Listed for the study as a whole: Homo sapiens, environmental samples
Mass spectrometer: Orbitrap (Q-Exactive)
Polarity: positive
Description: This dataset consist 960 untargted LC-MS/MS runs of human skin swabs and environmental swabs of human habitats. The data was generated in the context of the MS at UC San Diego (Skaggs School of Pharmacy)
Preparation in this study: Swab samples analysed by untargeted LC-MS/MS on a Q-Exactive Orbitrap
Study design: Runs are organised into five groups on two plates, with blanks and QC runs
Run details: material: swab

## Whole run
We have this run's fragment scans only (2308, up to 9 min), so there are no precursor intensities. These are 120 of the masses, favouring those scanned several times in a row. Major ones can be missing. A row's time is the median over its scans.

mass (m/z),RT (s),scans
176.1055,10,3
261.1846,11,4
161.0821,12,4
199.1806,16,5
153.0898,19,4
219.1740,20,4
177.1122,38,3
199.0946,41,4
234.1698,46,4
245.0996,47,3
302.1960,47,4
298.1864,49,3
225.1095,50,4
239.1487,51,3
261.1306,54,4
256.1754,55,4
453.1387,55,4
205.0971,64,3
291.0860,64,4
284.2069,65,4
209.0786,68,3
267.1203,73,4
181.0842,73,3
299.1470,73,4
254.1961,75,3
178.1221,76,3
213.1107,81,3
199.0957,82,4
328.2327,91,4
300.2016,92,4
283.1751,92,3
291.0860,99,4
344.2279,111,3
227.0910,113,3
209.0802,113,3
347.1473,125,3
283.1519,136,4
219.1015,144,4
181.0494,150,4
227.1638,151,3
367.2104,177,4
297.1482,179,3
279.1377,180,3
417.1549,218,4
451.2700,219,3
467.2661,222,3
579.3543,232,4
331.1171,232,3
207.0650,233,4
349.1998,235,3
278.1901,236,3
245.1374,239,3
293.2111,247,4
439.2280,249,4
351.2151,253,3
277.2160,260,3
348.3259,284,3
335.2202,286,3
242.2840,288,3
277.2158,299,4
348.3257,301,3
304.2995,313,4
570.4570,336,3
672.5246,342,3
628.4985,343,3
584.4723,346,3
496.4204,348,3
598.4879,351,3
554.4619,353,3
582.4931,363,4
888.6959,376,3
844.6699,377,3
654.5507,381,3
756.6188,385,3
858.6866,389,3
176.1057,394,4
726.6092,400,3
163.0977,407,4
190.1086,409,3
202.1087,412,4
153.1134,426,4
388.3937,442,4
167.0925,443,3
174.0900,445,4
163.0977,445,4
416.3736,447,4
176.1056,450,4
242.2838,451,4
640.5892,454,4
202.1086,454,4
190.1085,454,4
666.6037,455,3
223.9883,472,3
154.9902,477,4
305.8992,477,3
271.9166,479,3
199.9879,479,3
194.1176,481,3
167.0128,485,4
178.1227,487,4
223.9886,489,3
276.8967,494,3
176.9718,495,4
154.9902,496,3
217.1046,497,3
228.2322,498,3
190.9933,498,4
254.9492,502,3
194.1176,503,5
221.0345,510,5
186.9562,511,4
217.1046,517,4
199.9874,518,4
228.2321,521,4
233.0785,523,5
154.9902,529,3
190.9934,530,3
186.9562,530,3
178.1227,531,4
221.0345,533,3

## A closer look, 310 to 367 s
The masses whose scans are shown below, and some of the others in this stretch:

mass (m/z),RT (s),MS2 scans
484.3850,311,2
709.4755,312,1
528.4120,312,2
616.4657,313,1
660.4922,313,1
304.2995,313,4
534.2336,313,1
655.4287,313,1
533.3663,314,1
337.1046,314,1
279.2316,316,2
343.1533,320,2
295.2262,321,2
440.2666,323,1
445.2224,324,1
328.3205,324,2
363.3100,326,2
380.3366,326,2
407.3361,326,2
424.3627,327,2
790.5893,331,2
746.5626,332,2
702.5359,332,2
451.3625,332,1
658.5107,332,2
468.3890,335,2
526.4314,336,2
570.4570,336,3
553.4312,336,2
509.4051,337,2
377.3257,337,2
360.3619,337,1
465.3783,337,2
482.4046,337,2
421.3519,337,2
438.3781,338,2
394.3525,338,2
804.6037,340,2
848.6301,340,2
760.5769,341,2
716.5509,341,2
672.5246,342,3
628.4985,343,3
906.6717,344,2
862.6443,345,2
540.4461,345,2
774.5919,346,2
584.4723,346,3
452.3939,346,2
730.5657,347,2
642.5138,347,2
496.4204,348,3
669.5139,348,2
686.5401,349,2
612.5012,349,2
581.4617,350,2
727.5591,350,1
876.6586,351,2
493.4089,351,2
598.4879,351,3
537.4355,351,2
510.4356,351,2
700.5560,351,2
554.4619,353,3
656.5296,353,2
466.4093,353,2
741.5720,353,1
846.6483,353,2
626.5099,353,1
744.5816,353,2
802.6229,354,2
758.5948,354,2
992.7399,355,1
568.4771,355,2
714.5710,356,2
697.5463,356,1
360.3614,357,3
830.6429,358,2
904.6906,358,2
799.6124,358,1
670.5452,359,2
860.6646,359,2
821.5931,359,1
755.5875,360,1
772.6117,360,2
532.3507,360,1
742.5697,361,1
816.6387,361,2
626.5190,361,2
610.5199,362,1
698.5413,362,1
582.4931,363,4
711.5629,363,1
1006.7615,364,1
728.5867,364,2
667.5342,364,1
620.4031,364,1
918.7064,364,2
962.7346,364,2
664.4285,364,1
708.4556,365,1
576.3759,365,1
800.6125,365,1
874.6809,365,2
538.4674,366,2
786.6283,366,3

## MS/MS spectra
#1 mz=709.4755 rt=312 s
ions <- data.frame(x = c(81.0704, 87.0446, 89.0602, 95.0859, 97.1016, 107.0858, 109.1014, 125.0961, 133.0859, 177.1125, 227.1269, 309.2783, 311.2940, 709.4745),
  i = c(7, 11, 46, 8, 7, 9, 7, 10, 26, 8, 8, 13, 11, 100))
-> Small ions: 125.0961 C8H13O+, 109.1014 C8H13+, 107.0858 C8H11+, 97.1016 C7H13+, 95.0859 C7H11+, 89.0602 C4H9O2+, 87.0446 C4H7O2+, 81.0704 C6H9+. Often a marker: 89.0602 (polyethylene glycol unit); isomers are possible.

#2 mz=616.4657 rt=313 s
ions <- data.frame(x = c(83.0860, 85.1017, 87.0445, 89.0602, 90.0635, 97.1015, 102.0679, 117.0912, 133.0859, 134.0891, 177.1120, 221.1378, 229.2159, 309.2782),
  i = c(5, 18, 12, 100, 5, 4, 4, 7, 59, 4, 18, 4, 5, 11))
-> [M+NH4]+ of C30H62O11; a weak lead is CCCCCCCCCCOCCOCCOCCOCCOCCOCCOCCOCCOCCOCCO or something close to it. (p = 0.58). Likely class: Organooxygen compounds.
Assigned peaks:
309.2782 C20H37O2+
229.2159 C14H29O2+
221.1378 C10H21O5+
177.1120 C8H17O4+
117.0912 C6H13O2+
97.1015 C7H13+
89.0602 C4H9O2+
87.0445 C4H7O2+
85.1017 C6H13+
83.0860 C6H11+

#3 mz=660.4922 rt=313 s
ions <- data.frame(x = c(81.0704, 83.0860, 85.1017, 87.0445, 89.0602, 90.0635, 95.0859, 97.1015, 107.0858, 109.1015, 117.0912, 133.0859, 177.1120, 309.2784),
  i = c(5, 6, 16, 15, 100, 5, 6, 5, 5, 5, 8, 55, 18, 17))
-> [M+NH4]+ of C32H66O12; a weak lead is CCCCCCCCCCOCCOCCOCCOCCOCCOCCOCCOCCOCCOCCOCCO or something close to it. (p = 0.56). Likely class: Organooxygen compounds.
Assigned peaks:
309.2784 C20H37O2+
177.1120 C8H17O4+
117.0912 C6H13O2+
109.1015 C8H13+
107.0858 C8H11+
97.1015 C7H13+
95.0859 C7H11+
89.0602 C4H9O2+
87.0445 C4H7O2+
85.1017 C6H13+
83.0860 C6H11+
81.0704 C6H9+

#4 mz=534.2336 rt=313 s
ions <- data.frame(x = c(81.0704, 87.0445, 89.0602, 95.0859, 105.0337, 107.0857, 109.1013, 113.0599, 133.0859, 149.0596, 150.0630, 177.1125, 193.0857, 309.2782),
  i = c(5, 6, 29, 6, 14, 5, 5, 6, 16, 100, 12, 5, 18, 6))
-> Tentative composition C27H36NO10+. (p = 0.52).
Structure candidates for C27H32O10 [M+NH4]+, most likely first:
14% O=C(CCCC(=O)OCCOCCOC(=O)c1ccccc1)OCCOCCOC(=O)c1ccccc1 (in silico)
86% not listed
Assigned peaks:
193.0857 C11H13O3+
177.1125 C8H17O4+
149.0596 C9H9O2+
113.0599 C6H9O2+
109.1013 C8H13+
107.0857 C8H11+
105.0337 C7H5O+
95.0859 C7H11+
89.0602 C4H9O2+
87.0445 C4H7O2+
81.0704 C6H9+

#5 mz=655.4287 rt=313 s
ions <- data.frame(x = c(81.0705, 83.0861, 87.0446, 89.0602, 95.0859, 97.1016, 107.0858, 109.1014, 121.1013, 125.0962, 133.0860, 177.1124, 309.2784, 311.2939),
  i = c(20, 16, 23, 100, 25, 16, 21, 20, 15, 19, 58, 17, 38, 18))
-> Small ions: 125.0962 C8H13O+, 121.1013 C9H13+, 109.1014 C8H13+, 107.0858 C8H11+, 97.1016 C7H13+, 95.0859 C7H11+, 89.0602 C4H9O2+, 87.0446 C4H7O2+, 83.0861 C6H11+, 81.0705 C6H9+. Often a marker: 89.0602 (polyethylene glycol unit); isomers are possible.

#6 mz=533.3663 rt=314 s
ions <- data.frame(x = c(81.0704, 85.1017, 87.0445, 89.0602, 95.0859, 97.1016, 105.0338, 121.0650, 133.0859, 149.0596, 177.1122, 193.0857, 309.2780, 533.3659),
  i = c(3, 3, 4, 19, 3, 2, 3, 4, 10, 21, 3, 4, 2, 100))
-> [M+Na]+ of C26H54O9; a weak lead is CCCCCCCCCCOCCOCCOCCOCCOCCOCCOCCOCCO or something close to it. (p = 0.50). Likely class: Organooxygen compounds. Another ion of the same compound would help confirm this.
Assigned peaks:
533.3659 C26H54NaO9+ (precursor)
309.2780 C18H38NaO2+
193.0857 C11H13O3+
177.1122 C8H17O4+
149.0596 C9H9O2+
121.0650 C8H9O+
105.0338 C7H5O+
97.1016 C7H13+
95.0859 C7H11+
89.0602 C4H9O2+
87.0445 C4H7O2+
85.1017 C6H13+
81.0704 C6H9+

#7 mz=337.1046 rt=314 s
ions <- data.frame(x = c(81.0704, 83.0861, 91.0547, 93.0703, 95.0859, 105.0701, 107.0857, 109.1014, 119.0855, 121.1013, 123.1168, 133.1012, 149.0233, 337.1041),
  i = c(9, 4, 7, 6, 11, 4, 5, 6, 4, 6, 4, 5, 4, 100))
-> Likely formula C18H18O5 ([M+Na]+, ion C18H18NaO5+). (p = 0.77).
Assigned peaks:
337.1041 C18H18NaO5+ (precursor)
149.0233 C8H5O3+ (loss of C10H13NaO2)
121.1013 C9H13+
119.0855 C9H11+
109.1014 C8H13+
107.0857 C8H11+
105.0701 C8H9+
95.0859 C7H11+
93.0703 C7H9+
91.0547 C7H7+
83.0861 C6H11+
81.0704 C6H9+

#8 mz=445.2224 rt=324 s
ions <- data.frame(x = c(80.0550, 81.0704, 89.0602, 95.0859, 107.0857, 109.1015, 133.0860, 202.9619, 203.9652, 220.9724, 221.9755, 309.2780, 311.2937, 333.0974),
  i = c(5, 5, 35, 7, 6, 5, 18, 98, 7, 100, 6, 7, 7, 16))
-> Likely Docusate, CCCCC(CC)COC(=O)CC(C(=O)OCC(CC)CCCC)S(=O)(=O)O (C20H38O7S, [M+Na]+). (p = 0.70). Likely class: Fatty Acyls.
Structure candidates for C20H38O7S [M+Na]+, most likely first:
70% Docusate, CCCCC(CC)COC(=O)CC(C(=O)OCC(CC)CCCC)S(=O)(=O)O
6% 1,4-dioctoxy-1,4-dioxobutane-2-sulfonic acid, CCCCCCCCOC(=O)CC(C(=O)OCCCCCCCC)S(=O)(=O)O
24% not listed
Assigned peaks:
333.0974 C12H22NaO7S+ (loss of C8H16)
309.2780 C18H38NaO2+ (loss of C2O5S)
220.9724 C4H6NaO7S+
202.9619 C4H4NaO6S+
109.1015 C8H13+
107.0857 C8H11+
95.0859 C7H11+
89.0602 C4H9O2+
81.0704 C6H9+

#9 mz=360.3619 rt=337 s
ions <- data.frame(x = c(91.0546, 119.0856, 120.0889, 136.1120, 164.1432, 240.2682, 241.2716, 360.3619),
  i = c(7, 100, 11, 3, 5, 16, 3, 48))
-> [M]+ of C25H46N; a weak lead is (4-ethylphenyl)methyl-dimethyl-tetradecylazanium, CCCCCCCCCCCCCC[N+](C)(C)Cc1ccc(CC)cc1 or something close to it. (p = 0.61).
Assigned peaks:
360.3619 C25H46N+ (precursor)
240.2682 C16H34N+ (loss of C9H12)
164.1432 C11H18N+ (loss of C14H28)
119.0856 C9H11+
91.0546 C7H7+

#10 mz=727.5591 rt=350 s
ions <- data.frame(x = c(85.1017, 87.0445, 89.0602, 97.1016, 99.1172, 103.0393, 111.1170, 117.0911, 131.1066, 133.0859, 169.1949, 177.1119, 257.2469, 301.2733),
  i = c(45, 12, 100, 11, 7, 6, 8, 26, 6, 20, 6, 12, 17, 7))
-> Likely formula C38H78O12 ([M+H]+, ion C38H79O12+). (p = 0.91).
Structure candidates for C38H78O12 [M+H]+, most likely first:
6% CCCCCCCCCCCCOCCOCCOCCOCCOCCOCCOCCOCCOCCOCCOCCOCCCC
4% CCCCCCCCCCCCOCCOCCOCCOCC(C)OCC(C)OCC(C)OCC(C)OCCOCCOCCOCCO (in silico)
3% CCCCCCCCCCCCOCCOCC(C)OCC(C)OCC(C)OCC(C)OCCOCCOCCOCCOCCOCCO (in silico)
3% CCCCCCCCCCCCOCCOCCOCC(C)OCC(C)OCC(C)OCC(C)OCCOCCOCCOCCOCCO (in silico)
84% not listed
Assigned peaks:
301.2733 C18H37O3+
257.2469 C16H33O2+
177.1119 C8H17O4+
169.1949 C12H25+
131.1066 C7H15O2+
117.0911 C6H13O2+
111.1170 C8H15+
103.0393 C4H7O3+
99.1172 C7H15+
97.1016 C7H13+
89.0602 C4H9O2+
87.0445 C4H7O2+
85.1017 C6H13+

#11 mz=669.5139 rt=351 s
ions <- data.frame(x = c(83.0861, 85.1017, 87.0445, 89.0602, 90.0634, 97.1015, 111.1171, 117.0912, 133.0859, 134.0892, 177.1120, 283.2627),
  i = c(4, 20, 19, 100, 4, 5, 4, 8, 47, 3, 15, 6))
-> [M+H]+ of C35H72O11; a weak lead is CCCCCCCCCCCCCCCOCCOCCOCCOCCOCCOCCOCCOCCOCCOCCO or something close to it. (p = 0.51).
Structure candidates for C35H72O11 [M+H]+, most likely first:
38% CCCCCCCCCCCCCCCOCCOCCOCCOCCOCCOCCOCCOCCOCCOCCO
62% not listed
Assigned peaks:
283.2627 C18H35O2+
177.1120 C8H17O4+
117.0912 C6H13O2+
97.1015 C7H13+
89.0602 C4H9O2+
87.0445 C4H7O2+
85.1017 C6H13+

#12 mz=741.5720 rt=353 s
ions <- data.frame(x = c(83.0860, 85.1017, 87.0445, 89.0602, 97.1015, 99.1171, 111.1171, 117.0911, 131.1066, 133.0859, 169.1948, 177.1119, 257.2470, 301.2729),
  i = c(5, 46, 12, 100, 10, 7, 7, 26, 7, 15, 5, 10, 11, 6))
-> Likely formula C39H80O12 ([M+H]+, ion C39H81O12+). (p = 0.88).
Structure candidates for C39H80O12 [M+H]+, most likely first:
15% CCCCCCCCCCCCOCCOCCOCCOCCOCCOCCOCCOCCOCCOCCOCCOCC(C)CC
12% CCCCCCCCCCCCOCCOCCOCCOCCOCCOCCOCCOCCOCCOCCOCCOCCCCC
5% CCCCCCCCCCCCOCC(C)OCC(C)OCC(C)OCC(C)OCC(C)OCCOCCOCCOCCOCCOCCO
68% not listed
Assigned peaks:
301.2729 C18H37O3+
257.2470 C16H33O2+
177.1119 C8H17O4+
169.1948 C12H25+
131.1066 C7H15O2+
117.0911 C6H13O2+
111.1171 C8H15+
99.1171 C7H15+
97.1015 C7H13+
89.0602 C4H9O2+
87.0445 C4H7O2+
85.1017 C6H13+
83.0860 C6H11+

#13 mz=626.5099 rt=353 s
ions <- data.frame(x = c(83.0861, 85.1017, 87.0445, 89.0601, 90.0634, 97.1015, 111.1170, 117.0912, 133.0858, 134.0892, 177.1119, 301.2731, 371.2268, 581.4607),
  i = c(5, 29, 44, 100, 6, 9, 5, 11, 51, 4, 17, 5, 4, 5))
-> Small ions: 117.0912 C6H13O2+, 111.1170 C8H15+, 97.1015 C7H13+, 89.0601 C4H9O2+, 87.0445 C4H7O2+, 85.1017 C6H13+, 83.0861 C6H11+. Often a marker: 89.0601 (polyethylene glycol unit); isomers are possible.

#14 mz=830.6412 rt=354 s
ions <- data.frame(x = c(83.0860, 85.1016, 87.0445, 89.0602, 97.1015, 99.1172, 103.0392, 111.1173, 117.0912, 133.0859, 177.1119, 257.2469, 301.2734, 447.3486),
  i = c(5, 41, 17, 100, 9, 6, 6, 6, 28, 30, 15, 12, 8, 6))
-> Small ions: 117.0912 C6H13O2+, 111.1173 C8H15+, 103.0392 C4H7O3+, 99.1172 C7H15+, 97.1015 C7H13+, 89.0602 C4H9O2+, 87.0445 C4H7O2+, 85.1016 C6H13+. Often a marker: 89.0602 (polyethylene glycol unit); isomers are possible.

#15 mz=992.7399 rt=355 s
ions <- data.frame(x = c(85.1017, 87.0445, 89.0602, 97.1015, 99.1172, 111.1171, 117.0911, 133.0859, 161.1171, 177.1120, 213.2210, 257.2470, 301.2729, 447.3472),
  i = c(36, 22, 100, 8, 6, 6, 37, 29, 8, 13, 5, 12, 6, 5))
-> [M+NH4]+ of C50H102O17; a weak lead is CCCCCCCCCCCCCCCCCCOCCOCCOCCOCCOCCOCCOCCOCCOCCOCCOCCOCCOCCOCCOCCOCCO or something close to it. (p = 0.51).
Assigned peaks:
447.3472 C28H47O4+
301.2729 C18H37O3+
257.2470 C16H33O2+
213.2210 C14H29O+
177.1120 C8H17O4+
161.1171 C8H17O3+
117.0911 C6H13O2+
111.1171 C8H15+
99.1172 C7H15+
97.1015 C7H13+
89.0602 C4H9O2+
87.0445 C4H7O2+
85.1017 C6H13+

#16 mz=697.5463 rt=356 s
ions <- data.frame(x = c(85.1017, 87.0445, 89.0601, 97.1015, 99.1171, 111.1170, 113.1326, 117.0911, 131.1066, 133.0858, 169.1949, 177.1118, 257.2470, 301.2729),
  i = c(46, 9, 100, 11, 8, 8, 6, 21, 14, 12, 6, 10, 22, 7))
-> [M+H]+ of C37H76O11; a weak lead is CCCCCCCCCCCCCCCCCOCCOCCOCCOCCOCCOCCOCCOCCOCCOCCO or something close to it. (p = 0.51). Likely class: Organooxygen compounds.
Assigned peaks:
301.2729 C18H37O3+
257.2470 C16H33O2+
169.1949 C12H25+
131.1066 C7H15O2+
117.0911 C6H13O2+
113.1326 C8H17+
111.1170 C8H15+
99.1171 C7H15+
97.1015 C7H13+
87.0445 C4H7O2+
85.1017 C6H13+

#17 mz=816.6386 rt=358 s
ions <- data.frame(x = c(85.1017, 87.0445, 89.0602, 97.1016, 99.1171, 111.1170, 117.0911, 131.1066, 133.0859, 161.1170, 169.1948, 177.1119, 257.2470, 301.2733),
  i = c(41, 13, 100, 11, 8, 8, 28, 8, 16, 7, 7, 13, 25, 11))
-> [M+NH4]+ of C42H86O13; a weak lead is CCCCCCCCCCCCCOCCOCCOCCOCCOCCOCCOCCOCCOCCOCCOCCOCCOCCCCC or something close to it. (p = 0.52). Likely class: Organooxygen compounds.
Assigned peaks:
301.2733 C18H37O3+
257.2470 C16H33O2+
177.1119 C8H17O4+
169.1948 C12H25+
161.1170 C8H17O3+
131.1066 C7H15O2+
117.0911 C6H13O2+
111.1170 C8H15+
99.1171 C7H15+
97.1016 C7H13+
89.0602 C4H9O2+
87.0445 C4H7O2+
85.1017 C6H13+

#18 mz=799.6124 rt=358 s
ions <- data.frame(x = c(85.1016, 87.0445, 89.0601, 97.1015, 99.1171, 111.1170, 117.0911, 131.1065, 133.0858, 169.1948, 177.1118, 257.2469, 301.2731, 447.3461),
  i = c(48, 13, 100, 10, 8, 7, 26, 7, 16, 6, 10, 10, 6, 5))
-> Elutes with scan 17, and together they fit one molecule, C42H86O13, as [M+NH4]+ there and [M+H]+ here. That would make the ion C42H87O13+.
Assigned peaks:
301.2731 C18H37O3+
257.2469 C16H33O2+
177.1118 C8H17O4+
169.1948 C12H25+
131.1065 C7H15O2+
117.0911 C6H13O2+
111.1170 C8H15+
99.1171 C7H15+
97.1015 C7H13+
89.0601 C4H9O2+
87.0445 C4H7O2+
85.1016 C6H13+

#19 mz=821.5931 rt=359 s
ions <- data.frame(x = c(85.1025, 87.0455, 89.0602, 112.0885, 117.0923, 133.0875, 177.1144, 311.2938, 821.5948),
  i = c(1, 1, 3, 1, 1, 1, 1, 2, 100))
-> Appears at about the same time as scan 17, and the two masses fit one molecule, C42H86O13, as [M+NH4]+ there and [M+Na]+ here. The ion is then C42H86NaO13+.
Assigned peaks:
821.5948 C42H86NaO13+ (precursor)
311.2938 C20H39O2+
89.0602 C4H9O2+

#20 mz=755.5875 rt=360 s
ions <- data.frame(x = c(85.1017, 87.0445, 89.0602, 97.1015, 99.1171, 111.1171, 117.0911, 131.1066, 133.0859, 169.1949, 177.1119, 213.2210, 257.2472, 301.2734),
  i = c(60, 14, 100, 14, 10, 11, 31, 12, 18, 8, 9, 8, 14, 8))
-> Likely formula C40H82O12 ([M+H]+, ion C40H83O12+). (p = 0.89). Likely class: Organooxygen compounds.
Assigned peaks:
301.2734 C18H37O3+
257.2472 C16H33O2+
213.2210 C14H29O+
177.1119 C8H17O4+
169.1949 C12H25+
131.1066 C7H15O2+
117.0911 C6H13O2+
111.1171 C8H15+
99.1171 C7H15+
97.1015 C7H13+
89.0602 C4H9O2+
87.0445 C4H7O2+
85.1017 C6H13+

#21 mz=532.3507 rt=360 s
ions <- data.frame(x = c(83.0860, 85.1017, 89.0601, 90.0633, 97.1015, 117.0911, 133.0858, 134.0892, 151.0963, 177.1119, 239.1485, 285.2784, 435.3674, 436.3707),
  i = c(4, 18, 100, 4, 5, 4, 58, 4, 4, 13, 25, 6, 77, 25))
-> [M+NH4]+ of C24H50O9S; a weak lead is CCCCCCCCCCCCCCOCCOCCOCCOCCOCCOS(=O)(=O)O or something close to it. (p = 0.59).
Assigned peaks:
435.3674 C24H51O6+ (loss of H3NO3S)
285.2784 C18H37O2+
239.1485 C10H23O6+
177.1119 C8H17O4+
151.0963 C6H15O4+
97.1015 C7H13+
89.0601 C4H9O2+
85.1017 C6H13+

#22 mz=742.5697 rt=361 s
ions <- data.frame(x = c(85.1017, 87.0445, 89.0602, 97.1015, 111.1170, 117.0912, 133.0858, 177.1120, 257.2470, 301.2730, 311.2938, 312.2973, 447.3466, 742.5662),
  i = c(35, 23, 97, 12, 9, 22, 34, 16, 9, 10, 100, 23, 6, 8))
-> [M+NH4]+ of C38H76O12; a weak lead is CCCCCCCCCCCCCCCCCC(=O)OCCOCCOCCOCCOCCOCCOCCOCCOCCOCCO or something close to it. (p = 0.57). Likely class: Fatty Acyls.
Assigned peaks:
742.5662 C38H80NO12+ (precursor)
311.2938 C20H39O2+
301.2730 C18H37O3+
257.2470 C16H33O2+
177.1120 C8H17O4+
117.0912 C6H13O2+
111.1170 C8H15+
97.1015 C7H13+
89.0602 C4H9O2+
87.0445 C4H7O2+
85.1017 C6H13+

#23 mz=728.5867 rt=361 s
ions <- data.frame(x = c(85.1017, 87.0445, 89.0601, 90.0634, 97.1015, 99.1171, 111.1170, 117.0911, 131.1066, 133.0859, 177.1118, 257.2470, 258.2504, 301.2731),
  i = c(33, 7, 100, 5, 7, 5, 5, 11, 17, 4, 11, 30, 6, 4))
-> [M+NH4]+ of C38H78O11; a weak lead is CCCCCCCCCCCCOCC(C)OCC(C)OCC(C)OCC(C)OCC(C)OCC(C)OCCOCCOCCOCCO or something close to it. (p = 0.52).
Assigned peaks:
301.2731 C18H37O3+
257.2470 C16H33O2+
131.1066 C7H15O2+
117.0911 C6H13O2+
111.1170 C8H15+
99.1171 C7H15+
97.1015 C7H13+
87.0445 C4H7O2+
85.1017 C6H13+

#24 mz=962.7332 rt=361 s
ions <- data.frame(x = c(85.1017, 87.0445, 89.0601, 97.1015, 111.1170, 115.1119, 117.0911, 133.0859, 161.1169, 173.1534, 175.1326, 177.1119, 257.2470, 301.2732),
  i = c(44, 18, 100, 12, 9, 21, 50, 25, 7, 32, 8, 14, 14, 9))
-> Likely formula C49H100O16 ([M+NH4]+, ion C49H104NO16+). (p = 0.71).
Assigned peaks:
301.2732 C18H37O3+
257.2470 C16H33O2+
177.1119 C8H17O4+
175.1326 C9H19O3+
173.1534 C10H21O2+
161.1169 C8H17O3+
117.0911 C6H13O2+
115.1119 C7H15O+
111.1170 C8H15+
97.1015 C7H13+
89.0601 C4H9O2+
87.0445 C4H7O2+
85.1017 C6H13+

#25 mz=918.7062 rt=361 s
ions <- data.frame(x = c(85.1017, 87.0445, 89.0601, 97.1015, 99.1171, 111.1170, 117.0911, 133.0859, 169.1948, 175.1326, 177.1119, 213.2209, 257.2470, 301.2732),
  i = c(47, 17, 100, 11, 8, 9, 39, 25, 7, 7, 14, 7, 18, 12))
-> Small ions: 169.1948 C12H25+, 117.0911 C6H13O2+, 111.1170 C8H15+, 99.1171 C7H15+, 97.1015 C7H13+, 89.0601 C4H9O2+, 87.0445 C4H7O2+, 85.1017 C6H13+. Often a marker: 89.0601 (polyethylene glycol unit); isomers are possible.

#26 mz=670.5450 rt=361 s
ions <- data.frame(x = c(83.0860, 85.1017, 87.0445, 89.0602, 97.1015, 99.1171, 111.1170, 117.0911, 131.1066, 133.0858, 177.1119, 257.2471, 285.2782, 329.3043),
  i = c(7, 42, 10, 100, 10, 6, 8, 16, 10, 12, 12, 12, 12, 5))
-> [M+NH4]+ of C35H72O10; a weak lead is CCCCCCCCCCCCCCOCC(C)OCC(C)OCC(C)OCCOCCOCCOCCOCCOCCO or something close to it. (p = 0.51).
Assigned peaks:
329.3043 C20H41O3+
285.2782 C18H37O2+
257.2471 C16H33O2+
131.1066 C7H15O2+
117.0911 C6H13O2+
111.1170 C8H15+
99.1171 C7H15+
97.1015 C7H13+
87.0445 C4H7O2+
85.1017 C6H13+
83.0860 C6H11+

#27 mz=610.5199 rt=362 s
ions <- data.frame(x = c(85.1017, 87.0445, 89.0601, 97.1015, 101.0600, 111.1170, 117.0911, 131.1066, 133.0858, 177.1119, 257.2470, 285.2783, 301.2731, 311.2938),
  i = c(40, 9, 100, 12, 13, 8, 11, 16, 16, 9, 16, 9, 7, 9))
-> Small ions: 117.0911 C6H13O2+, 111.1170 C8H15+, 101.0600 C5H9O2+, 97.1015 C7H13+, 89.0601 C4H9O2+, 87.0445 C4H7O2+, 85.1017 C6H13+. Often a marker: 89.0601 (polyethylene glycol unit); isomers are possible.

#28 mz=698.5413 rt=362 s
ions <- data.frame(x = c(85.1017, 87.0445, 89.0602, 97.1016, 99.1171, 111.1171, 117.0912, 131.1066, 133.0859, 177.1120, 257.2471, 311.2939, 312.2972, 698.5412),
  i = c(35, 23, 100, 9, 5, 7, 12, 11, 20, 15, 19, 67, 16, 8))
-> Likely formula C36H72O11 ([M+NH4]+, ion C36H76NO11+). (p = 0.88).
Structure candidates for C36H72O11 [M+NH4]+, most likely first:
11% C=C(C)COCCOCCOCCOCCOCCOCCOCCOCCOCCOCCOCCCCCCCCCCCC (in silico)
3% C=CCOCCOCCOCCOCCOCCOCCOC(C)COCCOCCOCCOCCCCCCCCCCCC (in silico)
86% not listed
Assigned peaks:
698.5412 C36H76NO11+ (precursor)
311.2939 C20H39O2+
257.2471 C16H33O2+
177.1120 C8H17O4+
131.1066 C7H15O2+
117.0912 C6H13O2+
111.1171 C8H15+
99.1171 C7H15+
97.1016 C7H13+
89.0602 C4H9O2+
87.0445 C4H7O2+
85.1017 C6H13+

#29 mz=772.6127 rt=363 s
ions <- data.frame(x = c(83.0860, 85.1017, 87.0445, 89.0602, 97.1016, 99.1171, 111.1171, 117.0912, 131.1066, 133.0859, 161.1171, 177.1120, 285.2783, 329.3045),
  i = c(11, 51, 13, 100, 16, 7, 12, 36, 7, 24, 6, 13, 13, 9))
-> Comes out with scan 20, and the two masses fit one molecule, C40H82O12, as [M+H]+ there and [M+NH4]+ here. [M+NH4]+ of C40H82O12; a weak lead is CCCCCCCCCCCCCCCCCCOCCOCCOCCOCCOCCOCCOCCOCCOCCOCCOCCO or something close to it. (p = 0.52). Likely class: Organooxygen compounds.
Assigned peaks:
329.3045 C20H41O3+
285.2783 C18H37O2+
177.1120 C8H17O4+
161.1171 C8H17O3+
131.1066 C7H15O2+
117.0912 C6H13O2+
111.1171 C8H15+
99.1171 C7H15+
97.1016 C7H13+
89.0602 C4H9O2+
87.0445 C4H7O2+
85.1017 C6H13+
83.0860 C6H11+

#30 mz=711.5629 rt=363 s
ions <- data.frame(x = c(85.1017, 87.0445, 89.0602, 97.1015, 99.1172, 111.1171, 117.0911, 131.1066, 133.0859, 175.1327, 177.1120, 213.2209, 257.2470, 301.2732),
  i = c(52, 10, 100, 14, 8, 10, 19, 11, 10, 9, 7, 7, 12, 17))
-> Appears at about the same time as scan 23, and together they fit one molecule, C38H78O11, as [M+NH4]+ there and [M+H]+ here. So this ion is probably C38H79O11+.
Structure candidates for C38H78O11 [M+H]+, most likely first:
15% CCCCCCCCCCCCOCCOCCOCCOCCOCCOCCOCCOCCOCCOCCOCCCCCC
15% CCCCCCCCCCCCOCC(C)OCC(C)OCC(C)OCC(C)OCC(C)OCC(C)OCCOCCOCCOCCO
10% CCCCCCCCCCCCCCCCCCOCCOCCOCCOCCOCCOCCOCCOCCOCCOCCO
60% not listed
Assigned peaks:
301.2732 C18H37O3+
257.2470 C16H33O2+
213.2209 C14H29O+
175.1327 C9H19O3+
131.1066 C7H15O2+
117.0911 C6H13O2+
111.1171 C8H15+
99.1172 C7H15+
97.1015 C7H13+
87.0445 C4H7O2+
85.1017 C6H13+

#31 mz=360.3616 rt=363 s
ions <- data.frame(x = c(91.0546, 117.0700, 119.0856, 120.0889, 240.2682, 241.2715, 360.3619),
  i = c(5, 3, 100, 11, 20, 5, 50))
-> [M]+ of C25H46N; a weak lead is (4-ethylphenyl)methyl-dimethyl-tetradecylazanium, CCCCCCCCCCCCCC[N+](C)(C)Cc1ccc(CC)cc1 or something close to it. (p = 0.62). Likely class: Benzene and substituted derivatives.
Assigned peaks:
360.3619 C25H46N+ (precursor)
240.2682 C16H34N+ (loss of C9H12)
119.0856 C9H11+
91.0546 C7H7+

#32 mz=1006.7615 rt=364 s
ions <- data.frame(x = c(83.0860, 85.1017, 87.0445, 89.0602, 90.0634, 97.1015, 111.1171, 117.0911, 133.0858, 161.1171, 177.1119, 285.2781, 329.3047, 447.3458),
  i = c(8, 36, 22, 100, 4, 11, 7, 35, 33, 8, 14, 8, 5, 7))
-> Small ions: 117.0911 C6H13O2+, 111.1171 C8H15+, 97.1015 C7H13+, 89.0602 C4H9O2+, 87.0445 C4H7O2+, 85.1017 C6H13+, 83.0860 C6H11+. Often a marker: 89.0602 (polyethylene glycol unit); isomers are possible.

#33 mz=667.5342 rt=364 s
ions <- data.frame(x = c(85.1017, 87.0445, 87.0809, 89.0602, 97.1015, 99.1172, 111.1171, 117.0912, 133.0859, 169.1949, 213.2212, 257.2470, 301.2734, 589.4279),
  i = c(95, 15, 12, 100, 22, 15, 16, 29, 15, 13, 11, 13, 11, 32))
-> Likely formula C36H74O10 ([M+H]+, ion C36H75O10+). (p = 0.96). Likely class: Organooxygen compounds.
Structure candidates for C36H74O10 [M+H]+, most likely first:
7% CCCCCCCCCCCCOCC(C)OCC(C)OCC(C)OCC(C)OCC(C)OCC(C)OCCOCCOCCO
4% CCCCCCCCCCCCOCCOCCOCCOCCOCCOCCOCCOCCOCCOCCCCCC
4% CCCCCCCCCCCCOCCOCCOCCOC(C)COC(C)COC(C)COC(C)COC(C)COC(C)CO
85% not listed
Assigned peaks:
301.2734 C18H37O3+
257.2470 C16H33O2+
213.2212 C14H29O+
169.1949 C12H25+
117.0912 C6H13O2+
111.1171 C8H15+
99.1172 C7H15+
97.1015 C7H13+
87.0809 C5H11O+
87.0445 C4H7O2+
85.1017 C6H13+

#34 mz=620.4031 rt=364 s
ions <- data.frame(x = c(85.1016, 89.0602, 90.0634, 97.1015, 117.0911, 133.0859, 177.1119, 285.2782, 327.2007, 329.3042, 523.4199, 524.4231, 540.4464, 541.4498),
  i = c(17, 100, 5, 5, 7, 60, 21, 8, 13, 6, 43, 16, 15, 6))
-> Likely CCCCCCCCCCCCCCOCCOCCOCCOCCOCCOCCOCCOS(=O)(=O)O or a close isomer (C28H58O11S, [M+NH4]+). (p = 0.71). Likely class: Organic sulfuric acids and derivatives.
Assigned peaks:
523.4199 C28H59O8+ (loss of H3NO3S)
329.3042 C20H41O3+
285.2782 C18H37O2+
177.1119 C8H17O4+
117.0911 C6H13O2+
97.1015 C7H13+
89.0602 C4H9O2+
85.1016 C6H13+

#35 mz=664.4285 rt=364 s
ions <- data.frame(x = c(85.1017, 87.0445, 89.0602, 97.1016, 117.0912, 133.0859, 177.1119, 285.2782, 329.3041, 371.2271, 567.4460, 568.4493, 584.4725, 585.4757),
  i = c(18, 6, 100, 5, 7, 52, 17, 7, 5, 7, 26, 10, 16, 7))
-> [M+NH4]+ of C30H62O12S; a weak lead is CCCCCCCCCCCCCCOCCOCCOCCOCCOCCOCCOCCOCCOS(=O)(=O)O or something close to it. (p = 0.68). Likely class: Organic sulfuric acids and derivatives.
Assigned peaks:
567.4460 C30H63O9+ (loss of H3NO3S)
371.2271 C16H35O9+
329.3041 C20H41O3+
285.2782 C18H37O2+
177.1119 C8H17O4+
117.0912 C6H13O2+
97.1016 C7H13+
89.0602 C4H9O2+
87.0445 C4H7O2+
85.1017 C6H13+

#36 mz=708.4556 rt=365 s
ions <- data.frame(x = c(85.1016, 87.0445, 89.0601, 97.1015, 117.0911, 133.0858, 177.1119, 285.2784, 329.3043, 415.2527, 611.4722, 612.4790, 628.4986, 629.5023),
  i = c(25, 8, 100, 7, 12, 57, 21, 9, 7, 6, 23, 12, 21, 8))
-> Likely formula C32H66O13S ([M+NH4]+, ion C32H70NO13S+). (p = 0.86). Likely class: Organic sulfuric acids and derivatives.
Structure candidates for C32H66O13S [M+NH4]+, most likely first:
50% CCCCCCCCCCCCCCOCCOCCOCCOCCOCCOCCOCCOCCOCCOS(=O)(=O)O
50% not listed
Assigned peaks:
611.4722 C32H67O10+ (loss of H3NO3S)
415.2527 C18H39O10+
329.3043 C20H41O3+
285.2784 C18H37O2+
177.1119 C8H17O4+
117.0911 C6H13O2+
97.1015 C7H13+
89.0601 C4H9O2+
87.0445 C4H7O2+
85.1016 C6H13+

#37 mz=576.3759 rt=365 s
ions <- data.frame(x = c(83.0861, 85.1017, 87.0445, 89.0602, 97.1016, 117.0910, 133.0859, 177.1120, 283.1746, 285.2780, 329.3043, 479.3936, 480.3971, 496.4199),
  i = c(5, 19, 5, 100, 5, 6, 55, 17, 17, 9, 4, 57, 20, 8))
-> [M+NH4]+ of C26H54O10S; a weak lead is CCCCCCCCCCCCCCOCCOCCOCCOCCOCCOCCOS(=O)(=O)O or something close to it. (p = 0.54). Likely class: Organic sulfuric acids and derivatives.
Assigned peaks:
479.3936 C26H55O7+ (loss of H3NO3S)
329.3043 C20H41O3+
285.2780 C18H37O2+
283.1746 C12H27O7+
177.1120 C8H17O4+
117.0910 C6H13O2+
97.1016 C7H13+
89.0602 C4H9O2+
87.0445 C4H7O2+
85.1017 C6H13+
83.0861 C6H11+

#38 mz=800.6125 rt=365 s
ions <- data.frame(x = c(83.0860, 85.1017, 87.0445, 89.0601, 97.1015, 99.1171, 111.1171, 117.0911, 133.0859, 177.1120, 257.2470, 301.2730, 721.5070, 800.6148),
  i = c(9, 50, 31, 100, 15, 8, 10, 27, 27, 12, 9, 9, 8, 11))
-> Tentative composition C41H86NO13+. This scan alone may not settle the call. (p = 0.71).
Structure candidates for C41H82O13 [M+NH4]+, most likely first:
37% CCCCCCCCCCOCCOCCOCCOCCOCCOCCOCCOCCOCCOCCOCCOC(=O)CCCCCCCC
63% not listed
Assigned peaks:
800.6148 C41H86NO13+ (precursor)
301.2730 C18H37O3+
257.2470 C16H33O2+
177.1120 C8H17O4+
117.0911 C6H13O2+
111.1171 C8H15+
99.1171 C7H15+
97.1015 C7H13+
89.0601 C4H9O2+
87.0445 C4H7O2+
85.1017 C6H13+
83.0860 C6H11+

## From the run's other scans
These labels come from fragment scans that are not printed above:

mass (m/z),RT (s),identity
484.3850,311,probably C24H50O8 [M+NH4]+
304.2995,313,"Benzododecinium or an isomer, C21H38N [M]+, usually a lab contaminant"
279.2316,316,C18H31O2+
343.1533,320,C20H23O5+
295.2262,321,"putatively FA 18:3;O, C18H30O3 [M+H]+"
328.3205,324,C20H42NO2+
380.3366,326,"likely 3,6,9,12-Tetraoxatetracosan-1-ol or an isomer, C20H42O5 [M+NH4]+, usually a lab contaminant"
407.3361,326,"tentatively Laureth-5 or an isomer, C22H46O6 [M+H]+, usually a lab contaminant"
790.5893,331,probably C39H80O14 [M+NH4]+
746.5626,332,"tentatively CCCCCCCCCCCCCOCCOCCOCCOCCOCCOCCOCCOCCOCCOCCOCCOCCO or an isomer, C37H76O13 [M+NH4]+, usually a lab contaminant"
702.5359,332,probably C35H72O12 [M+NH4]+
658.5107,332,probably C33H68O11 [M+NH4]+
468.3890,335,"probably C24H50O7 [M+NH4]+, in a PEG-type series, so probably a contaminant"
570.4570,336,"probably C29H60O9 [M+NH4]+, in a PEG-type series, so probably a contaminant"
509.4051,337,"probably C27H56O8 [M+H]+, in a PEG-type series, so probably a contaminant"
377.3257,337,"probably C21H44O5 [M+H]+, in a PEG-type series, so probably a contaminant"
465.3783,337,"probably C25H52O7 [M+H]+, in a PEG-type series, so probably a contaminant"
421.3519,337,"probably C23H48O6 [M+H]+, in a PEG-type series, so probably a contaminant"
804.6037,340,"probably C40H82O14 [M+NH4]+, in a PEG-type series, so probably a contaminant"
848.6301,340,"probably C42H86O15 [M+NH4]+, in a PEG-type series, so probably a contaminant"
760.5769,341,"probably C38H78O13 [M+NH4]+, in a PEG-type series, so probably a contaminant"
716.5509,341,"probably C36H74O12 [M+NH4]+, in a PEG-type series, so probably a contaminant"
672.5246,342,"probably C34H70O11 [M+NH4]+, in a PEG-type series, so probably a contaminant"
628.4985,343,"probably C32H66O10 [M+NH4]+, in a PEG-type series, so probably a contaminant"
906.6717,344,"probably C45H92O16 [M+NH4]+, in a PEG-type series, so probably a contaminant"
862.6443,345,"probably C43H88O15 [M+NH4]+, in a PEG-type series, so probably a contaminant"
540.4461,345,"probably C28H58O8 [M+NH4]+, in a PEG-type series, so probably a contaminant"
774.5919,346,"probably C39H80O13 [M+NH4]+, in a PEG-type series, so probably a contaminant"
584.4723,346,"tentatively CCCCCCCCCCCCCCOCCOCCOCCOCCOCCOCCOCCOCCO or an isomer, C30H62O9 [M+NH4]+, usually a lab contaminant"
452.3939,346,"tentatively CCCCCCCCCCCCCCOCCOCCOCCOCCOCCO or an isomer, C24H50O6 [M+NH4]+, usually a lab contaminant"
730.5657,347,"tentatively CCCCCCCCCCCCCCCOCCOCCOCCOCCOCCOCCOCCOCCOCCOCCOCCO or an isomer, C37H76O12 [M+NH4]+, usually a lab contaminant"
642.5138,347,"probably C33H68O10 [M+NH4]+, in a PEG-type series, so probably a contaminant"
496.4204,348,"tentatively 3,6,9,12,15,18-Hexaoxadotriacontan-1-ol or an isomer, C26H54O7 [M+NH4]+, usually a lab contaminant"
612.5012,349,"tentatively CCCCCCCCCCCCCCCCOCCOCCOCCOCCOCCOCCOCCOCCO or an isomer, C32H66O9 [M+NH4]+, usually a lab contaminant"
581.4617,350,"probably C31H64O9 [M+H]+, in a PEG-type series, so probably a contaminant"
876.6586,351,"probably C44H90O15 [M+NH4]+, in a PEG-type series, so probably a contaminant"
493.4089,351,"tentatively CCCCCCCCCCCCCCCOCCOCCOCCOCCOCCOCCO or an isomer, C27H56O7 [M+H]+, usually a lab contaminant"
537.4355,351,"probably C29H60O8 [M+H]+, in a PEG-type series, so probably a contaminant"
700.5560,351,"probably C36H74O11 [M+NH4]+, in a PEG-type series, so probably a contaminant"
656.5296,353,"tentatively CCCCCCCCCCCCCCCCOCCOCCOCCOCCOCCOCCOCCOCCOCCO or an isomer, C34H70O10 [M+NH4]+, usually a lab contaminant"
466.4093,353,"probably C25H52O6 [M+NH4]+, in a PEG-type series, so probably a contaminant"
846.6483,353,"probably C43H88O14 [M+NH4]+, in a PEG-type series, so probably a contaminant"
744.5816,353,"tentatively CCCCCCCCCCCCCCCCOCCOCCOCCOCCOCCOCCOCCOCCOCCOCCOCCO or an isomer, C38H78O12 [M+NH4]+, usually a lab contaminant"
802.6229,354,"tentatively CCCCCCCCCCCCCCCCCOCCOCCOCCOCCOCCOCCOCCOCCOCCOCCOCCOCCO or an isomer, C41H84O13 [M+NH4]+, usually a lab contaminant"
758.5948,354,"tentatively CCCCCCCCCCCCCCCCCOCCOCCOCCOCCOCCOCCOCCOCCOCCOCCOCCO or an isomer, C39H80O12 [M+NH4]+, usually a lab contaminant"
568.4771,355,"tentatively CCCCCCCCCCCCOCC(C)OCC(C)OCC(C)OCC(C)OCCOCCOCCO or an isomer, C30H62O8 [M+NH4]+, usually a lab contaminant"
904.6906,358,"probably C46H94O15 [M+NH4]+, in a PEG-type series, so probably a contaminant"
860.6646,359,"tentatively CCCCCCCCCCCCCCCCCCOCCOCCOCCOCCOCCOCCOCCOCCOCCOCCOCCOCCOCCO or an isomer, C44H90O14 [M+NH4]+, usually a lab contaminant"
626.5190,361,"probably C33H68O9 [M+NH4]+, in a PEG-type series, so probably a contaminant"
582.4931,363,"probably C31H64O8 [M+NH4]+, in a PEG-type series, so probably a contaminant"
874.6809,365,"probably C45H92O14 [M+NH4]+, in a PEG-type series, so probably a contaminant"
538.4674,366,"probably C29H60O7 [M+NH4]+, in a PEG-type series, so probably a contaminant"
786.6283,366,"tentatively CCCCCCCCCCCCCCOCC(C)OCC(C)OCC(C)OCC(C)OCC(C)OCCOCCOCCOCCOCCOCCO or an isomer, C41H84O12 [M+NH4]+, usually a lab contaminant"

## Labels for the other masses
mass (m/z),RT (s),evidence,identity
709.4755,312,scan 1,unknown
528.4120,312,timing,"probably [M+NH4]+ of the molecule that gives 533.3663 (tentatively CCCCCCCCCCOCCOCCOCCOCCOCCOCCOCCOCCO or an isomer), usually a lab contaminant"
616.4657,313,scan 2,"tentatively CCCCCCCCCCOCCOCCOCCOCCOCCOCCOCCOCCOCCOCCO or an isomer, C30H62O11 [M+NH4]+, usually a lab contaminant"
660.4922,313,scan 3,"tentatively CCCCCCCCCCOCCOCCOCCOCCOCCOCCOCCOCCOCCOCCOCCO or an isomer, C32H66O12 [M+NH4]+, usually a lab contaminant"
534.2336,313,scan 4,tentatively C27H36NO10+
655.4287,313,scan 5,unknown
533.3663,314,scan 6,"tentatively CCCCCCCCCCOCCOCCOCCOCCOCCOCCOCCOCCO or an isomer, C26H54O9 [M+Na]+, usually a lab contaminant"
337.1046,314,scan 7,probably C18H18O5 [M+Na]+
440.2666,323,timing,"probably [M+NH4]+ of the molecule that gives 445.2224 (likely Docusate), usually a lab contaminant"
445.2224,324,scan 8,"likely Docusate, C20H38O7S [M+Na]+, usually a lab contaminant"
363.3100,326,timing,"probably [M+H]+ of the molecule that gives 380.3366 (likely 3,6,9,12-Tetraoxatetracosan-1-ol or an isomer), usually a lab contaminant"
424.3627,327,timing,"probably [M+NH4]+ of the molecule that gives 407.3361 (tentatively Laureth-5 or an isomer), usually a lab contaminant"
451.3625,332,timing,"probably [M+H]+ of the molecule that gives 468.3890 (C24H50O7), in a PEG-type series, so probably a contaminant"
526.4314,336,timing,"probably [M+NH4]+ of the molecule that gives 509.4051 (C27H56O8), in a PEG-type series, so probably a contaminant"
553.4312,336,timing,"probably [M+H]+ of the molecule that gives 570.4570 (C29H60O9), in a PEG-type series, so probably a contaminant"
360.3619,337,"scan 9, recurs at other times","tentatively (4-ethylphenyl)methyl-dimethyl-tetradecylazanium or an isomer, C25H46N [M]+, usually a lab contaminant (perhaps background, or a peak's tail)"
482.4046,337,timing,"probably [M+NH4]+ of the molecule that gives 465.3783 (C25H52O7), in a PEG-type series, so probably a contaminant"
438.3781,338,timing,"probably [M+NH4]+ of the molecule that gives 421.3519 (C23H48O6), in a PEG-type series, so probably a contaminant"
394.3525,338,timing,"probably [M+NH4]+ of the molecule that gives 377.3257 (C21H44O5), in a PEG-type series, so probably a contaminant"
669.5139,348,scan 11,"tentatively CCCCCCCCCCCCCCCOCCOCCOCCOCCOCCOCCOCCOCCOCCOCCO or an isomer, C35H72O11 [M+H]+, usually a lab contaminant"
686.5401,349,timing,"probably [M+NH4]+ of the molecule that gives 669.5139 (C35H72O11), usually a lab contaminant"
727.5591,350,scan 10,probably C38H78O12 [M+H]+
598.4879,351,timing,"probably [M+NH4]+ of the molecule that gives 581.4617 (C31H64O9), in a PEG-type series, so probably a contaminant"
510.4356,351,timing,"probably [M+NH4]+ of the molecule that gives 493.4089 (tentatively CCCCCCCCCCCCCCCOCCOCCOCCOCCOCCOCCO or an isomer), usually a lab contaminant"
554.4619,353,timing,"probably [M+NH4]+ of the molecule that gives 537.4355 (C29H60O8), in a PEG-type series, so probably a contaminant"
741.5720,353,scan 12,"probably C39H80O12 [M+H]+, in a PEG-type series, so probably a contaminant"
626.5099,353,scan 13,unknown
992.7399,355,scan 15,"tentatively CCCCCCCCCCCCCCCCCCOCCOCCOCCOCCOCCOCCOCCOCCOCCOCCOCCOCCOCCOCCOCCOCCO or an isomer, C50H102O17 [M+NH4]+, usually a lab contaminant"
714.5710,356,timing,"probably [M+NH4]+ of the molecule that gives 697.5463 (C37H76O11), usually a lab contaminant"
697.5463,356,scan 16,"tentatively CCCCCCCCCCCCCCCCCOCCOCCOCCOCCOCCOCCOCCOCCOCCOCCO or an isomer, C37H76O11 [M+H]+, usually a lab contaminant"
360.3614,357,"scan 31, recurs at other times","tentatively (4-ethylphenyl)methyl-dimethyl-tetradecylazanium or an isomer, C25H46N [M]+, usually a lab contaminant (perhaps background, or a peak's tail)"
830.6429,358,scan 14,unknown
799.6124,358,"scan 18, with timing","probably [M+H]+ of the molecule that gives 816.6387 (C42H86O13), usually a lab contaminant"
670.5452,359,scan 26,"tentatively CCCCCCCCCCCCCCOCC(C)OCC(C)OCC(C)OCCOCCOCCOCCOCCOCCO or an isomer, C35H72O10 [M+NH4]+, usually a lab contaminant"
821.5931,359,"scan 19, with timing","probably [M+Na]+ of the molecule that gives 816.6387 (C42H86O13), usually a lab contaminant"
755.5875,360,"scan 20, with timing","probably [M+H]+ of the molecule that gives 772.6117 (C40H82O12), usually a lab contaminant"
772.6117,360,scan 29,"tentatively CCCCCCCCCCCCCCCCCCOCCOCCOCCOCCOCCOCCOCCOCCOCCOCCOCCO or an isomer, C40H82O12 [M+NH4]+, usually a lab contaminant"
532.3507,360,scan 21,"tentatively CCCCCCCCCCCCCCOCCOCCOCCOCCOCCOS(=O)(=O)O or an isomer, C24H50O9S [M+NH4]+, usually a lab contaminant"
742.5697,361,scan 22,"tentatively CCCCCCCCCCCCCCCCCC(=O)OCCOCCOCCOCCOCCOCCOCCOCCOCCOCCO or an isomer, C38H76O12 [M+NH4]+, usually a lab contaminant"
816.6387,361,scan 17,"tentatively CCCCCCCCCCCCCOCCOCCOCCOCCOCCOCCOCCOCCOCCOCCOCCOCCOCCCCC or an isomer, C42H86O13 [M+NH4]+, usually a lab contaminant"
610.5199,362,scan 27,unknown
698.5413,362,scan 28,probably C36H72O11 [M+NH4]+
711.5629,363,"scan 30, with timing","probably [M+H]+ of the molecule that gives 728.5867 (C38H78O11), usually a lab contaminant"
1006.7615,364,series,"probably a PEG-type polymer or detergent, in a series with steps of C2H4O"
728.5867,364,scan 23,"tentatively CCCCCCCCCCCCOCC(C)OCC(C)OCC(C)OCC(C)OCC(C)OCC(C)OCCOCCOCCOCCO or an isomer, C38H78O11 [M+NH4]+, usually a lab contaminant"
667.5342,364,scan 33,"probably C36H74O10 [M+H]+, in a PEG-type series, so probably a contaminant"
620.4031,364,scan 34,"likely CCCCCCCCCCCCCCOCCOCCOCCOCCOCCOCCOCCOS(=O)(=O)O or an isomer, C28H58O11S [M+NH4]+, usually a lab contaminant"
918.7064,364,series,"probably a PEG-type polymer or detergent, in a series with steps of C2H4O"
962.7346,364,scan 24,"probably C49H100O16 [M+NH4]+, in a PEG-type series, so probably a contaminant"
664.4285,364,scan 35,"tentatively CCCCCCCCCCCCCCOCCOCCOCCOCCOCCOCCOCCOCCOS(=O)(=O)O or an isomer, C30H62O12S [M+NH4]+, usually a lab contaminant"
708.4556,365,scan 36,"probably C32H66O13S [M+NH4]+, in a PEG-type series, so probably a contaminant"
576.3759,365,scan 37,"tentatively CCCCCCCCCCCCCCOCCOCCOCCOCCOCCOCCOS(=O)(=O)O or an isomer, C26H54O10S [M+NH4]+, usually a lab contaminant"
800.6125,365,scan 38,tentatively C41H86NO13+

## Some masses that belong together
- At 314 s, 2 masses probably come from one molecule, tentatively CCCCCCCCCCOCCOCCOCCOCCOCCOCCOCCOCCO or an isomer (C26H54O9), usually a lab contaminant: 533.3663 [M+Na]+ and 528.4120 [M+NH4]+.
- At 324 s, 2 masses probably come from one molecule, likely Docusate (C20H38O7S), usually a lab contaminant: 445.2224 [M+Na]+ and 440.2666 [M+NH4]+.
- At 326 s, 2 masses probably come from one molecule, likely 3,6,9,12-Tetraoxatetracosan-1-ol or an isomer (C20H42O5), usually a lab contaminant: 380.3366 [M+NH4]+ and 363.3100 [M+H]+.
- At 326 s, 2 masses probably come from one molecule, tentatively Laureth-5 or an isomer (C22H46O6), usually a lab contaminant: 407.3361 [M+H]+ and 424.3627 [M+NH4]+.
- At 335 s, 2 masses probably come from one molecule, C24H50O7, in a PEG-type series, so probably a contaminant: 468.3890 [M+NH4]+ and 451.3625 [M+H]+.
- At 336 s, 2 masses probably come from one molecule, C29H60O9, in a PEG-type series, so probably a contaminant: 570.4570 [M+NH4]+ and 553.4312 [M+H]+.
- At 337 s, 2 masses probably come from one molecule, C27H56O8, in a PEG-type series, so probably a contaminant: 509.4051 [M+H]+ and 526.4314 [M+NH4]+.
- At 337 s, 2 masses probably come from one molecule, C21H44O5, in a PEG-type series, so probably a contaminant: 377.3257 [M+H]+ and 394.3525 [M+NH4]+.
- At 337 s, 2 masses probably come from one molecule, C25H52O7, in a PEG-type series, so probably a contaminant: 465.3783 [M+H]+ and 482.4046 [M+NH4]+.
- At 337 s, 2 masses probably come from one molecule, C23H48O6, in a PEG-type series, so probably a contaminant: 421.3519 [M+H]+ and 438.3781 [M+NH4]+.
- At 348 s, 2 masses probably come from one molecule, tentatively CCCCCCCCCCCCCCCOCCOCCOCCOCCOCCOCCOCCOCCOCCOCCO or an isomer (C35H72O11), usually a lab contaminant: 669.5139 [M+H]+ and 686.5401 [M+NH4]+.
- At 350 s, 2 masses probably come from one molecule, C31H64O9, in a PEG-type series, so probably a contaminant: 581.4617 [M+H]+ and 598.4879 [M+NH4]+.
- At 351 s, 2 masses probably come from one molecule, tentatively CCCCCCCCCCCCCCCOCCOCCOCCOCCOCCOCCO or an isomer (C27H56O7), usually a lab contaminant: 493.4089 [M+H]+ and 510.4356 [M+NH4]+.
- At 351 s, 2 masses probably come from one molecule, C29H60O8, in a PEG-type series, so probably a contaminant: 537.4355 [M+H]+ and 554.4619 [M+NH4]+.
- At 356 s, 2 masses probably come from one molecule, tentatively CCCCCCCCCCCCCCCCCOCCOCCOCCOCCOCCOCCOCCOCCOCCOCCO or an isomer (C37H76O11), usually a lab contaminant: 697.5463 [M+H]+ and 714.5710 [M+NH4]+.
- At 360 s, 2 masses probably come from one molecule, tentatively CCCCCCCCCCCCCCCCCCOCCOCCOCCOCCOCCOCCOCCOCCOCCOCCOCCO or an isomer (C40H82O12), usually a lab contaminant: 772.6117 [M+NH4]+ and 755.5875 [M+H]+.
- At 361 s, 3 masses probably come from one molecule, tentatively CCCCCCCCCCCCCOCCOCCOCCOCCOCCOCCOCCOCCOCCOCCOCCOCCOCCCCC or an isomer (C42H86O13), usually a lab contaminant: 816.6387 [M+NH4]+, 799.6124 [M+H]+ and 821.5931 [M+Na]+.
- At 364 s, 2 masses probably come from one molecule, tentatively CCCCCCCCCCCCOCC(C)OCC(C)OCC(C)OCC(C)OCC(C)OCC(C)OCCOCCOCCOCCO or an isomer (C38H78O11), usually a lab contaminant: 728.5867 [M+NH4]+ and 711.5629 [M+H]+.